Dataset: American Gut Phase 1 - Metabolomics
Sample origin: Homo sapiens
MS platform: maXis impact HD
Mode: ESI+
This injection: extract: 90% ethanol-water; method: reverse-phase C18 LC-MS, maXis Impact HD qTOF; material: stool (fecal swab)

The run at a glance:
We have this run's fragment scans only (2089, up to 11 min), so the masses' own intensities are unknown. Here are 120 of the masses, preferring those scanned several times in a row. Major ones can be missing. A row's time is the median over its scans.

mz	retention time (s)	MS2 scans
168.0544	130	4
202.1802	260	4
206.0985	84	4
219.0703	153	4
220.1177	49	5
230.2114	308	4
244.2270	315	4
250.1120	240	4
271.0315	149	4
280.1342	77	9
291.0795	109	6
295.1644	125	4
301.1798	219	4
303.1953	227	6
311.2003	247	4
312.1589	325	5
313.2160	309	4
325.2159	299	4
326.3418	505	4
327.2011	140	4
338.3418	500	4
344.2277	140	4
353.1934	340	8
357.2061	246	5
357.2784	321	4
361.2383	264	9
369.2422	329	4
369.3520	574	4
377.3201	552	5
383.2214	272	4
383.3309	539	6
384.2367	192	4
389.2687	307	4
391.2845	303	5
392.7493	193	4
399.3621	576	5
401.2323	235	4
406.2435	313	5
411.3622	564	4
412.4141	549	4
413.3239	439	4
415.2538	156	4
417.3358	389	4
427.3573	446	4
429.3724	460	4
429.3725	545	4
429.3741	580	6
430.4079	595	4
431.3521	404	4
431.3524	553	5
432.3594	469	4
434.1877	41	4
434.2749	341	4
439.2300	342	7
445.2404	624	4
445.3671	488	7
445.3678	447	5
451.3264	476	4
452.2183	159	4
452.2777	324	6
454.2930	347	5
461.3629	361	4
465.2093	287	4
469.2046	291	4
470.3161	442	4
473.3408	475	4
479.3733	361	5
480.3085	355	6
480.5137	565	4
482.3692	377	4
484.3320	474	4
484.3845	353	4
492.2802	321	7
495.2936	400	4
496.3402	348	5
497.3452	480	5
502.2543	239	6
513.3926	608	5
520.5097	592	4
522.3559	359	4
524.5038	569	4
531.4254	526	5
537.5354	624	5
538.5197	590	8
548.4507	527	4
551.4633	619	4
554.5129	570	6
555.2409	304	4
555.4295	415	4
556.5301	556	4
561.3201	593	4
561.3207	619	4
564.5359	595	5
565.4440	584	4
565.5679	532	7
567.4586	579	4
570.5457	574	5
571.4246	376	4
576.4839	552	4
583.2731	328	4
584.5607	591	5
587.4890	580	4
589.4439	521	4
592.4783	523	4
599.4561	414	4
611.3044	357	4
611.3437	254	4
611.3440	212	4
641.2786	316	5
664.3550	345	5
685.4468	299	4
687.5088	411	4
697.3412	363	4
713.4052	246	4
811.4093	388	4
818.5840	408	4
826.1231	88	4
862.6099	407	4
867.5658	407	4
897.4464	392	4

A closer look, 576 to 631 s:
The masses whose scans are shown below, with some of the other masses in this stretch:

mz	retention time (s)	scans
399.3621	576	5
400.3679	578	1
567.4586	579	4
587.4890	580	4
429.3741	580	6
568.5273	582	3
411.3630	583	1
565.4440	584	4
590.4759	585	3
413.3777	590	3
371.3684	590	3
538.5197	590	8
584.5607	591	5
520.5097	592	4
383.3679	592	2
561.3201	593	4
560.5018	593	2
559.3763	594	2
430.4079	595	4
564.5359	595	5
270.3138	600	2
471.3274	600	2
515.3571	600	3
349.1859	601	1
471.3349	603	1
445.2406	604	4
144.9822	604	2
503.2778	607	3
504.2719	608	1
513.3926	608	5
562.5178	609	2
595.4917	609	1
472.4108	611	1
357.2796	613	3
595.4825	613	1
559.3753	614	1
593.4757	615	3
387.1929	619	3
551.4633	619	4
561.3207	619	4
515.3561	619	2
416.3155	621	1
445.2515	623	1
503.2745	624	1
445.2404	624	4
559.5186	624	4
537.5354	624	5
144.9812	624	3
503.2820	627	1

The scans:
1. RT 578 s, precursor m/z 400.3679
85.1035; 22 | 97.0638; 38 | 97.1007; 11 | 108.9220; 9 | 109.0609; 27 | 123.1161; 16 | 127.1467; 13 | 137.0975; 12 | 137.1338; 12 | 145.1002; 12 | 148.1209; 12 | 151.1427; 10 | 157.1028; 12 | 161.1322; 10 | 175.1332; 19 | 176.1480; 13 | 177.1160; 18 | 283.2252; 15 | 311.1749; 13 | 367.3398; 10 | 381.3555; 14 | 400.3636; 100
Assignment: Small ions: 161.1322 C12H17+, 145.1002 C11H13+, 123.1161 C9H15+, 97.1007 C7H13+. Formula: undetermined. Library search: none.

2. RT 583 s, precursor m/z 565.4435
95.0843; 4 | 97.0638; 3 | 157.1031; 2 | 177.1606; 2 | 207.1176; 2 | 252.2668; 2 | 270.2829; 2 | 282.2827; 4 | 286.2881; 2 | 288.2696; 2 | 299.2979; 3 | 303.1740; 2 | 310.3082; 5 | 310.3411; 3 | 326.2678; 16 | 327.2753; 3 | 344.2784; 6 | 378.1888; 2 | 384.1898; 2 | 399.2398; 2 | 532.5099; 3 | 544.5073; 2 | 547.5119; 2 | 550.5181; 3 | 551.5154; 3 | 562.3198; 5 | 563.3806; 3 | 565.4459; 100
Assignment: Ion formula probably C32H62NaO6+. Another ion of the same compound would help confirm this.

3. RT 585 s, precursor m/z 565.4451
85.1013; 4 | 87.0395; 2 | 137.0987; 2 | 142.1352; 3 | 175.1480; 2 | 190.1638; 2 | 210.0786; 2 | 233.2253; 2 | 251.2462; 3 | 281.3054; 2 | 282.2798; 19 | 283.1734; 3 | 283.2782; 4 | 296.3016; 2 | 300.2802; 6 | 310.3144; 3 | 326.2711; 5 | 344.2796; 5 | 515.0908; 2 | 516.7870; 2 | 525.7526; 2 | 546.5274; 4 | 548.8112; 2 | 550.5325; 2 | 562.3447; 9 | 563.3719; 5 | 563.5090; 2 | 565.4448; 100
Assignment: Ion formula probably C32H62NaO6+. Another ion of the same compound would help confirm this.

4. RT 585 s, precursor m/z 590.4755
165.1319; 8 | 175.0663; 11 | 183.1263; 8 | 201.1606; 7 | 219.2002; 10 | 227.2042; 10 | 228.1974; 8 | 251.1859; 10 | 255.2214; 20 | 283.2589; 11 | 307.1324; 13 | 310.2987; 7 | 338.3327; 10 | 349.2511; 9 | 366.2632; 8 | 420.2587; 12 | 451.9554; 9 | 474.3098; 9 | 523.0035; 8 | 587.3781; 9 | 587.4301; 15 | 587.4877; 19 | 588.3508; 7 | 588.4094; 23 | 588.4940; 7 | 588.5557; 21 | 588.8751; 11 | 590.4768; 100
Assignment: Ion formula probably C34H65NNaO5+. Another ion of the same compound would help confirm this.

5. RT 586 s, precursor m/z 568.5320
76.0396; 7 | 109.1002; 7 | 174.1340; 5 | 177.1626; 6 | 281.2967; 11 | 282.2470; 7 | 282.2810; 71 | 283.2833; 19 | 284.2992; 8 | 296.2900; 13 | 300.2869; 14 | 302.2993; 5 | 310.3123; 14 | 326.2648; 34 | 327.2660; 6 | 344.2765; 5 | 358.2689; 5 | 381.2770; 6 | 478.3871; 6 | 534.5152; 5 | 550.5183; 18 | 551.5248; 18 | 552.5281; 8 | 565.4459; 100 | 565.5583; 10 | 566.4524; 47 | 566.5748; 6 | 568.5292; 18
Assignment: Composition C35H70NO4+; not identified further. A better scan would help confirm this. Much of the strong signal is not assigned to this ion.

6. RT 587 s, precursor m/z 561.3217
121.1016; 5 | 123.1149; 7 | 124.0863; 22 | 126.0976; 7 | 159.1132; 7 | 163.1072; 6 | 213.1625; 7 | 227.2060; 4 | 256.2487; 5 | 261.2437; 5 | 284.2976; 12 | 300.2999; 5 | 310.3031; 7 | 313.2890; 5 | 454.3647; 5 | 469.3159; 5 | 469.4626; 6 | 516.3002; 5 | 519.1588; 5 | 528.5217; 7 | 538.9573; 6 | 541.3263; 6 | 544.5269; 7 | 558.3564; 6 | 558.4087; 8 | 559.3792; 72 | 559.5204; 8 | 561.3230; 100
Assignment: Small ions: 163.1072 C6H15N2O3+, 124.0863 C6H10N3+, 121.1016 C9H13+. Formula: undetermined. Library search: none.

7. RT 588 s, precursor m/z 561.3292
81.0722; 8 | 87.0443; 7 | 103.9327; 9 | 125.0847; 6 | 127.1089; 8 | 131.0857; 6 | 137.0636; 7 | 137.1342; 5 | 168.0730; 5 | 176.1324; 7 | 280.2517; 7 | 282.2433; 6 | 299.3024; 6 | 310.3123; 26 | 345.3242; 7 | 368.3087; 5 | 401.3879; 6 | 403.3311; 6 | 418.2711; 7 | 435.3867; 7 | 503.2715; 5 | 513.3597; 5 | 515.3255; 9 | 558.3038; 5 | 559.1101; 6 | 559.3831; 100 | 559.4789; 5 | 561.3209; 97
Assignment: Small ions: 131.0857 C10H11+, 87.0443 C4H7O2+. Formula: undetermined. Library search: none.

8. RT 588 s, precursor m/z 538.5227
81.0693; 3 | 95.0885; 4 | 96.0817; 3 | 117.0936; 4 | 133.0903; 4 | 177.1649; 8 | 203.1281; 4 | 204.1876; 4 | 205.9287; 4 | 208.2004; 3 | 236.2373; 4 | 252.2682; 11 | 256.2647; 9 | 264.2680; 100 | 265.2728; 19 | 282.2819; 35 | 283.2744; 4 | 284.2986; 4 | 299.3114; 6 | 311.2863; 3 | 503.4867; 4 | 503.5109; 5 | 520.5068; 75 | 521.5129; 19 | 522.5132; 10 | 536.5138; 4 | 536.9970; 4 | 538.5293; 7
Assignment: A weak lead: Cer 34:1;O2, C34H67NO3, [M+H]+. A better scan would help confirm this.
Annotated peaks:
236.2373 C16H30N+
252.2682 C17H34N+
264.2680 C18H34N+
520.5068 C34H66NO2+ (loss of H2O)

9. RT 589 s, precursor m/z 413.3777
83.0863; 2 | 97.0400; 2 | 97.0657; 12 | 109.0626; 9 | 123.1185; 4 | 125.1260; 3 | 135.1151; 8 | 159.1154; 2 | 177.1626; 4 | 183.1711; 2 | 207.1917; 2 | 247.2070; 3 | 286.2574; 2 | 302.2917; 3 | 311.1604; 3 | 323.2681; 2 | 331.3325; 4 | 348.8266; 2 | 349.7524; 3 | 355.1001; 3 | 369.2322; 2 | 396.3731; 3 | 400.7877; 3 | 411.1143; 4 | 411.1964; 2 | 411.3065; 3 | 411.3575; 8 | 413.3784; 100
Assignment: Ion formula probably C29H49O+.

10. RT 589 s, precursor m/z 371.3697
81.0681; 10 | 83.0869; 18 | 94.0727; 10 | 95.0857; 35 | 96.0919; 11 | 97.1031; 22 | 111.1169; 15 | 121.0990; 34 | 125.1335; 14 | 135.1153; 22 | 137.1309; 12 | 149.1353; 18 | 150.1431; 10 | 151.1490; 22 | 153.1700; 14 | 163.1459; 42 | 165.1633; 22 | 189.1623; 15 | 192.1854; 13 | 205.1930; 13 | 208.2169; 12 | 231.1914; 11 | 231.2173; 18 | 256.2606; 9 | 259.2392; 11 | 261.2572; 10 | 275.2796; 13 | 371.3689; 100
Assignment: Ion formula probably C27H47+. A better scan would help confirm this.

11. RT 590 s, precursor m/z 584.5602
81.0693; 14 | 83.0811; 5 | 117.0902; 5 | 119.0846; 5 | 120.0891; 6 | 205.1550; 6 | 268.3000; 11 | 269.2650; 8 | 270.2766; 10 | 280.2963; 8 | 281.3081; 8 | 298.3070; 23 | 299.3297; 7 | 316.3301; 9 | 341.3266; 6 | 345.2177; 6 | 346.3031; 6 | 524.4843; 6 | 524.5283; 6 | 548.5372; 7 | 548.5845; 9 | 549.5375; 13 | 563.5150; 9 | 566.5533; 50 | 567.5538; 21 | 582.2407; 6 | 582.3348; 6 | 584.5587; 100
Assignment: Composition C36H74NO4+; not identified further.

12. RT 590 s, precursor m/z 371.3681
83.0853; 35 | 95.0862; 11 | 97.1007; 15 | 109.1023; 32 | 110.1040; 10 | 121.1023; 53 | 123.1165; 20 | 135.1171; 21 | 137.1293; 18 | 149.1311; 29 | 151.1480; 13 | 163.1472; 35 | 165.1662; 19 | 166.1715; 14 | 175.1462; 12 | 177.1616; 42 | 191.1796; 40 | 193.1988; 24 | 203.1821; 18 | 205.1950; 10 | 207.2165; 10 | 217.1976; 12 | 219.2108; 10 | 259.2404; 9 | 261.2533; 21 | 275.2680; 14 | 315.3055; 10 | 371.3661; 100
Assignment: Composition C27H47+; not identified further. A better scan would help confirm this.

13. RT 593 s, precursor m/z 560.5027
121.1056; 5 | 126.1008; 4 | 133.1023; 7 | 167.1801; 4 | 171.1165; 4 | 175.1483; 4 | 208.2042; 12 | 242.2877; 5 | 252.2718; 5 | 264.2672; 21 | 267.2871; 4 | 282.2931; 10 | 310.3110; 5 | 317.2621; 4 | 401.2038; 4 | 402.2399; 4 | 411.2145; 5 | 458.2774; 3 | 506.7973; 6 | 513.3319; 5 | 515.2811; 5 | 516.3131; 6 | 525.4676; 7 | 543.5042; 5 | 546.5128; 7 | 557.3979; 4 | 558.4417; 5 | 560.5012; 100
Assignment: Comes out with scan 8, and the two masses fit one molecule, C34H67NO3, as [M+H]+ there and [M+Na]+ here. That would make the ion C34H67NNaO3+.

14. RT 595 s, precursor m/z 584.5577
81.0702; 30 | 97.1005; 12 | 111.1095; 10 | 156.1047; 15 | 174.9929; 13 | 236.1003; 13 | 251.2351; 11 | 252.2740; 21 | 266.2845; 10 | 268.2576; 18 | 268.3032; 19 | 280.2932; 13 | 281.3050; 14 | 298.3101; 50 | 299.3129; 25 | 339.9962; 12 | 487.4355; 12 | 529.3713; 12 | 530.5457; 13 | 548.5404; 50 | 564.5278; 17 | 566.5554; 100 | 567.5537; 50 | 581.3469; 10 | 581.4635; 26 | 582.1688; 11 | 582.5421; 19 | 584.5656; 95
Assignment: Small ions: 97.1005 C7H13+, 81.0702 C6H9+. Formula: undetermined. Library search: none.

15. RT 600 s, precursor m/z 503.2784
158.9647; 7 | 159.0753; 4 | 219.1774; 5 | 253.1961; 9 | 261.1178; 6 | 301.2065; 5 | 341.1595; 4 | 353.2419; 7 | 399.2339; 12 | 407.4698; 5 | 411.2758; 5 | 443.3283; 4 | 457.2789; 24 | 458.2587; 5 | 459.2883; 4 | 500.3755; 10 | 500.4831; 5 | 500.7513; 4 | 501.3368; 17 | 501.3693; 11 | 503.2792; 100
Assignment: Losses from the precursor: CO2 to 459.2883. Small ions: 159.0753 C6H11N2O3+. Formula: undetermined. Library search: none.

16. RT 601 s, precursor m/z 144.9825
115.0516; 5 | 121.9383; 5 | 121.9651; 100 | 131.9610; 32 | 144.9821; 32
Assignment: Ion formula probably C5H2N2NaS+. Much of the strong signal is not assigned to this ion.

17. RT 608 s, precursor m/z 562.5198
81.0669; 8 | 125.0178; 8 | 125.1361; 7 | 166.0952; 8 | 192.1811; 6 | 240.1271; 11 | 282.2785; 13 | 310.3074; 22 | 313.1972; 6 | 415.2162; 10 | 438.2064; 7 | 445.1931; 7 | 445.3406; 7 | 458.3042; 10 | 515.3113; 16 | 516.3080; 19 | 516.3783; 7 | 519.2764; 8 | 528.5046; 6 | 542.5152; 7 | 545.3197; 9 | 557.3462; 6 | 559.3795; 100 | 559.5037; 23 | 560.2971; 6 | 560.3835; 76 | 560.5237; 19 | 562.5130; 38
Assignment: Ion formula probably C36H68NO3+. A better scan would help confirm this.

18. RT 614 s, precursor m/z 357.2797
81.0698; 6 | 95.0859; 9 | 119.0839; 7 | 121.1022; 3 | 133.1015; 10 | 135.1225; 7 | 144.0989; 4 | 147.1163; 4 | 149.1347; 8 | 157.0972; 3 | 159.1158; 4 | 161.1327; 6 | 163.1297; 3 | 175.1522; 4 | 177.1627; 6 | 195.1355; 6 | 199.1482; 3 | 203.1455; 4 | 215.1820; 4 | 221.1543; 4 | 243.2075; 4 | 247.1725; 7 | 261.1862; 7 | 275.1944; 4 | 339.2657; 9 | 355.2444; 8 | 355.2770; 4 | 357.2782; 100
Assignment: Composition C24H37O2+; not identified further.

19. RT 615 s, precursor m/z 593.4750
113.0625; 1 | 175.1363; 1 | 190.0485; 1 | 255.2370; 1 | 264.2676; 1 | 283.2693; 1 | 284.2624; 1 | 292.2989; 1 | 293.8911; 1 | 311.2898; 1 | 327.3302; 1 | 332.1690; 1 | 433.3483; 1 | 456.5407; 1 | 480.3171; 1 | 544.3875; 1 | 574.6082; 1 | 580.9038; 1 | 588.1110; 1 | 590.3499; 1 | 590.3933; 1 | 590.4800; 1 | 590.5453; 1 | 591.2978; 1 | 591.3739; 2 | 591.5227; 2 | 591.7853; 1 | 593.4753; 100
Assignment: Ion formula probably C36H65O6+. A better scan would help confirm this.

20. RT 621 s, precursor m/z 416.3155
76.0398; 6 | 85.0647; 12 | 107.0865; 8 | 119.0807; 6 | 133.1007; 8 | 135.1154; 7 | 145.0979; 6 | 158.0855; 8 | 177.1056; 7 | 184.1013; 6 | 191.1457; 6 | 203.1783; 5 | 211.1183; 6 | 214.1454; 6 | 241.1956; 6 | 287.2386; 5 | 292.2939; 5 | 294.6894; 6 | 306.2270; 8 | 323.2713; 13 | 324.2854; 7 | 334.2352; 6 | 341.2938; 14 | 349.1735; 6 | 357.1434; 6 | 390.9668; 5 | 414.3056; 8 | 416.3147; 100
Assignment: Likely Glycolithocholic acid, CC(CCC(=O)NCC(=O)O)C1CCC2C3CCC4CC(O)CCC4(C)C3CCC12C or a close isomer (C26H43NO4, [M+H-H2O]+).

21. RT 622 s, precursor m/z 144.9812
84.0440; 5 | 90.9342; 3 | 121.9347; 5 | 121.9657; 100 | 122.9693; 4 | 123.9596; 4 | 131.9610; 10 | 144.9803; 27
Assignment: Reads as inorganic or metal-containing ion.

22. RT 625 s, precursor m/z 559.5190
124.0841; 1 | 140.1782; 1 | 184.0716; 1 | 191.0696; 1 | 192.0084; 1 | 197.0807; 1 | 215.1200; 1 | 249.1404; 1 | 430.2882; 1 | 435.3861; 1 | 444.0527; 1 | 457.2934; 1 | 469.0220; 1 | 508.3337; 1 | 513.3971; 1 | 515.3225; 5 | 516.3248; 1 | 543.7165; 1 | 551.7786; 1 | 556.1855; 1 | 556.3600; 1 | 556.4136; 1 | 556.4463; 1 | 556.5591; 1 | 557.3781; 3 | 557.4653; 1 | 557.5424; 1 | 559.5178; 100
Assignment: Composition C34H68N2NaO2+; not identified further. Another ion of the same compound would help confirm this.

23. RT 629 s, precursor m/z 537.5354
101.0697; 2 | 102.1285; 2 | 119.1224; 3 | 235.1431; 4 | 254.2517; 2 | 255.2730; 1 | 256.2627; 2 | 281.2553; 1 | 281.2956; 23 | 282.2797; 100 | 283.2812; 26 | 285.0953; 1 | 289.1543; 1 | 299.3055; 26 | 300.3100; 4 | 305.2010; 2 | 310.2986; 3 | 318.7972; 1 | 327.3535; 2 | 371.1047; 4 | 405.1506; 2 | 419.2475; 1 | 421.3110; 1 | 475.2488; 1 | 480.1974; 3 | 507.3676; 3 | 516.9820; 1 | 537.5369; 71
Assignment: Tentatively N-[2-(hexadecanoylamino)ethyl]hexadecanamide, CCCCCCCCCCCCCCCC(=O)NCCNC(=O)CCCCCCCCCCCCCCC or a related isomer (C34H68N2O2, [M+H]+). Likely class: Fatty Acyls.
Annotated peaks:
281.2956 C18H37N2+
282.2797 C18H36NO+
299.3055 C18H39N2O+
537.5369 C34H69N2O2+ precursor

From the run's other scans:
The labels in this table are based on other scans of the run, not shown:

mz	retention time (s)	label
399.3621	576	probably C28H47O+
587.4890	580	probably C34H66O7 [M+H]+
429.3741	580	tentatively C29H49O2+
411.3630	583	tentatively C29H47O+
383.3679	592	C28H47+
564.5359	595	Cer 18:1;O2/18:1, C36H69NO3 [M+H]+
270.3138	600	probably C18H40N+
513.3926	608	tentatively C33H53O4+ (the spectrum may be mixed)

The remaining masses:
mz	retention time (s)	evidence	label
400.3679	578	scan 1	unknown
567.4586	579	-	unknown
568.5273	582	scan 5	probably C35H70NO4+ (the spectrum may be mixed)
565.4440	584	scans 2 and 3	tentatively C32H62NaO6+
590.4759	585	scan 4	tentatively C34H65NNaO5+
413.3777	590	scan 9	tentatively C29H49O+
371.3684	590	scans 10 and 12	tentatively C27H47+
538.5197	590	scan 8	tentatively Cer 34:1;O2, C34H67NO3 [M+H]+
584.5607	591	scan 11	probably C36H74NO4+
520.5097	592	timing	probably [M+H-H2O]+ of the molecule that gives 538.5197 (tentatively Cer 34:1;O2)
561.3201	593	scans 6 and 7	unknown
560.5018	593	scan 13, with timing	probably [M+Na]+ of the molecule that gives 538.5197 (tentatively Cer 34:1;O2)
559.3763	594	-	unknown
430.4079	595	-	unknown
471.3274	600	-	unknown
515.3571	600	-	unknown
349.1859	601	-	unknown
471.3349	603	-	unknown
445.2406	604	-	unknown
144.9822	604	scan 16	tentatively C5H2N2NaS+ (the spectrum may be mixed)
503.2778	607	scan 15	unknown
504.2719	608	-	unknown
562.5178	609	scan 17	tentatively C36H68NO3+
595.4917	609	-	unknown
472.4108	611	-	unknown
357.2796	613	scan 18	probably C24H37O2+
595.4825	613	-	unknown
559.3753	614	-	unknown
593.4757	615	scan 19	tentatively C36H65O6+
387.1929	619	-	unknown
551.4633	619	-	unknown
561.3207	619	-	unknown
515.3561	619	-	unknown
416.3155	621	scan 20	likely Glycolithocholic acid or an isomer, C26H43NO4 [M+H-H2O]+
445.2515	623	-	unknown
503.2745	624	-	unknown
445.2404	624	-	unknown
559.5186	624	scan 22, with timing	probably [M+Na]+ of the molecule that gives 537.5354 (tentatively N-[2-(hexadecanoylamino)ethyl]hexadecanamide or an isomer), usually a lab contaminant
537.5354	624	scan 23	tentatively N-[2-(hexadecanoylamino)ethyl]hexadecanamide or an isomer, C34H68N2O2 [M+H]+, usually a lab contaminant
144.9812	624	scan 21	probably an inorganic or metal-containing ion
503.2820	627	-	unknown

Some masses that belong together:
- At 590 s, 3 masses probably come from one molecule, tentatively Cer 34:1;O2 (C34H67NO3): 538.5197 [M+H]+, 560.5018 [M+Na]+ and 520.5097 [M+H-H2O]+.
- At 624 s, 2 masses probably come from one molecule, tentatively N-[2-(hexadecanoylamino)ethyl]hexadecanamide or an isomer (C34H68N2O2), usually a lab contaminant: 537.5354 [M+H]+ and 559.5186 [M+Na]+.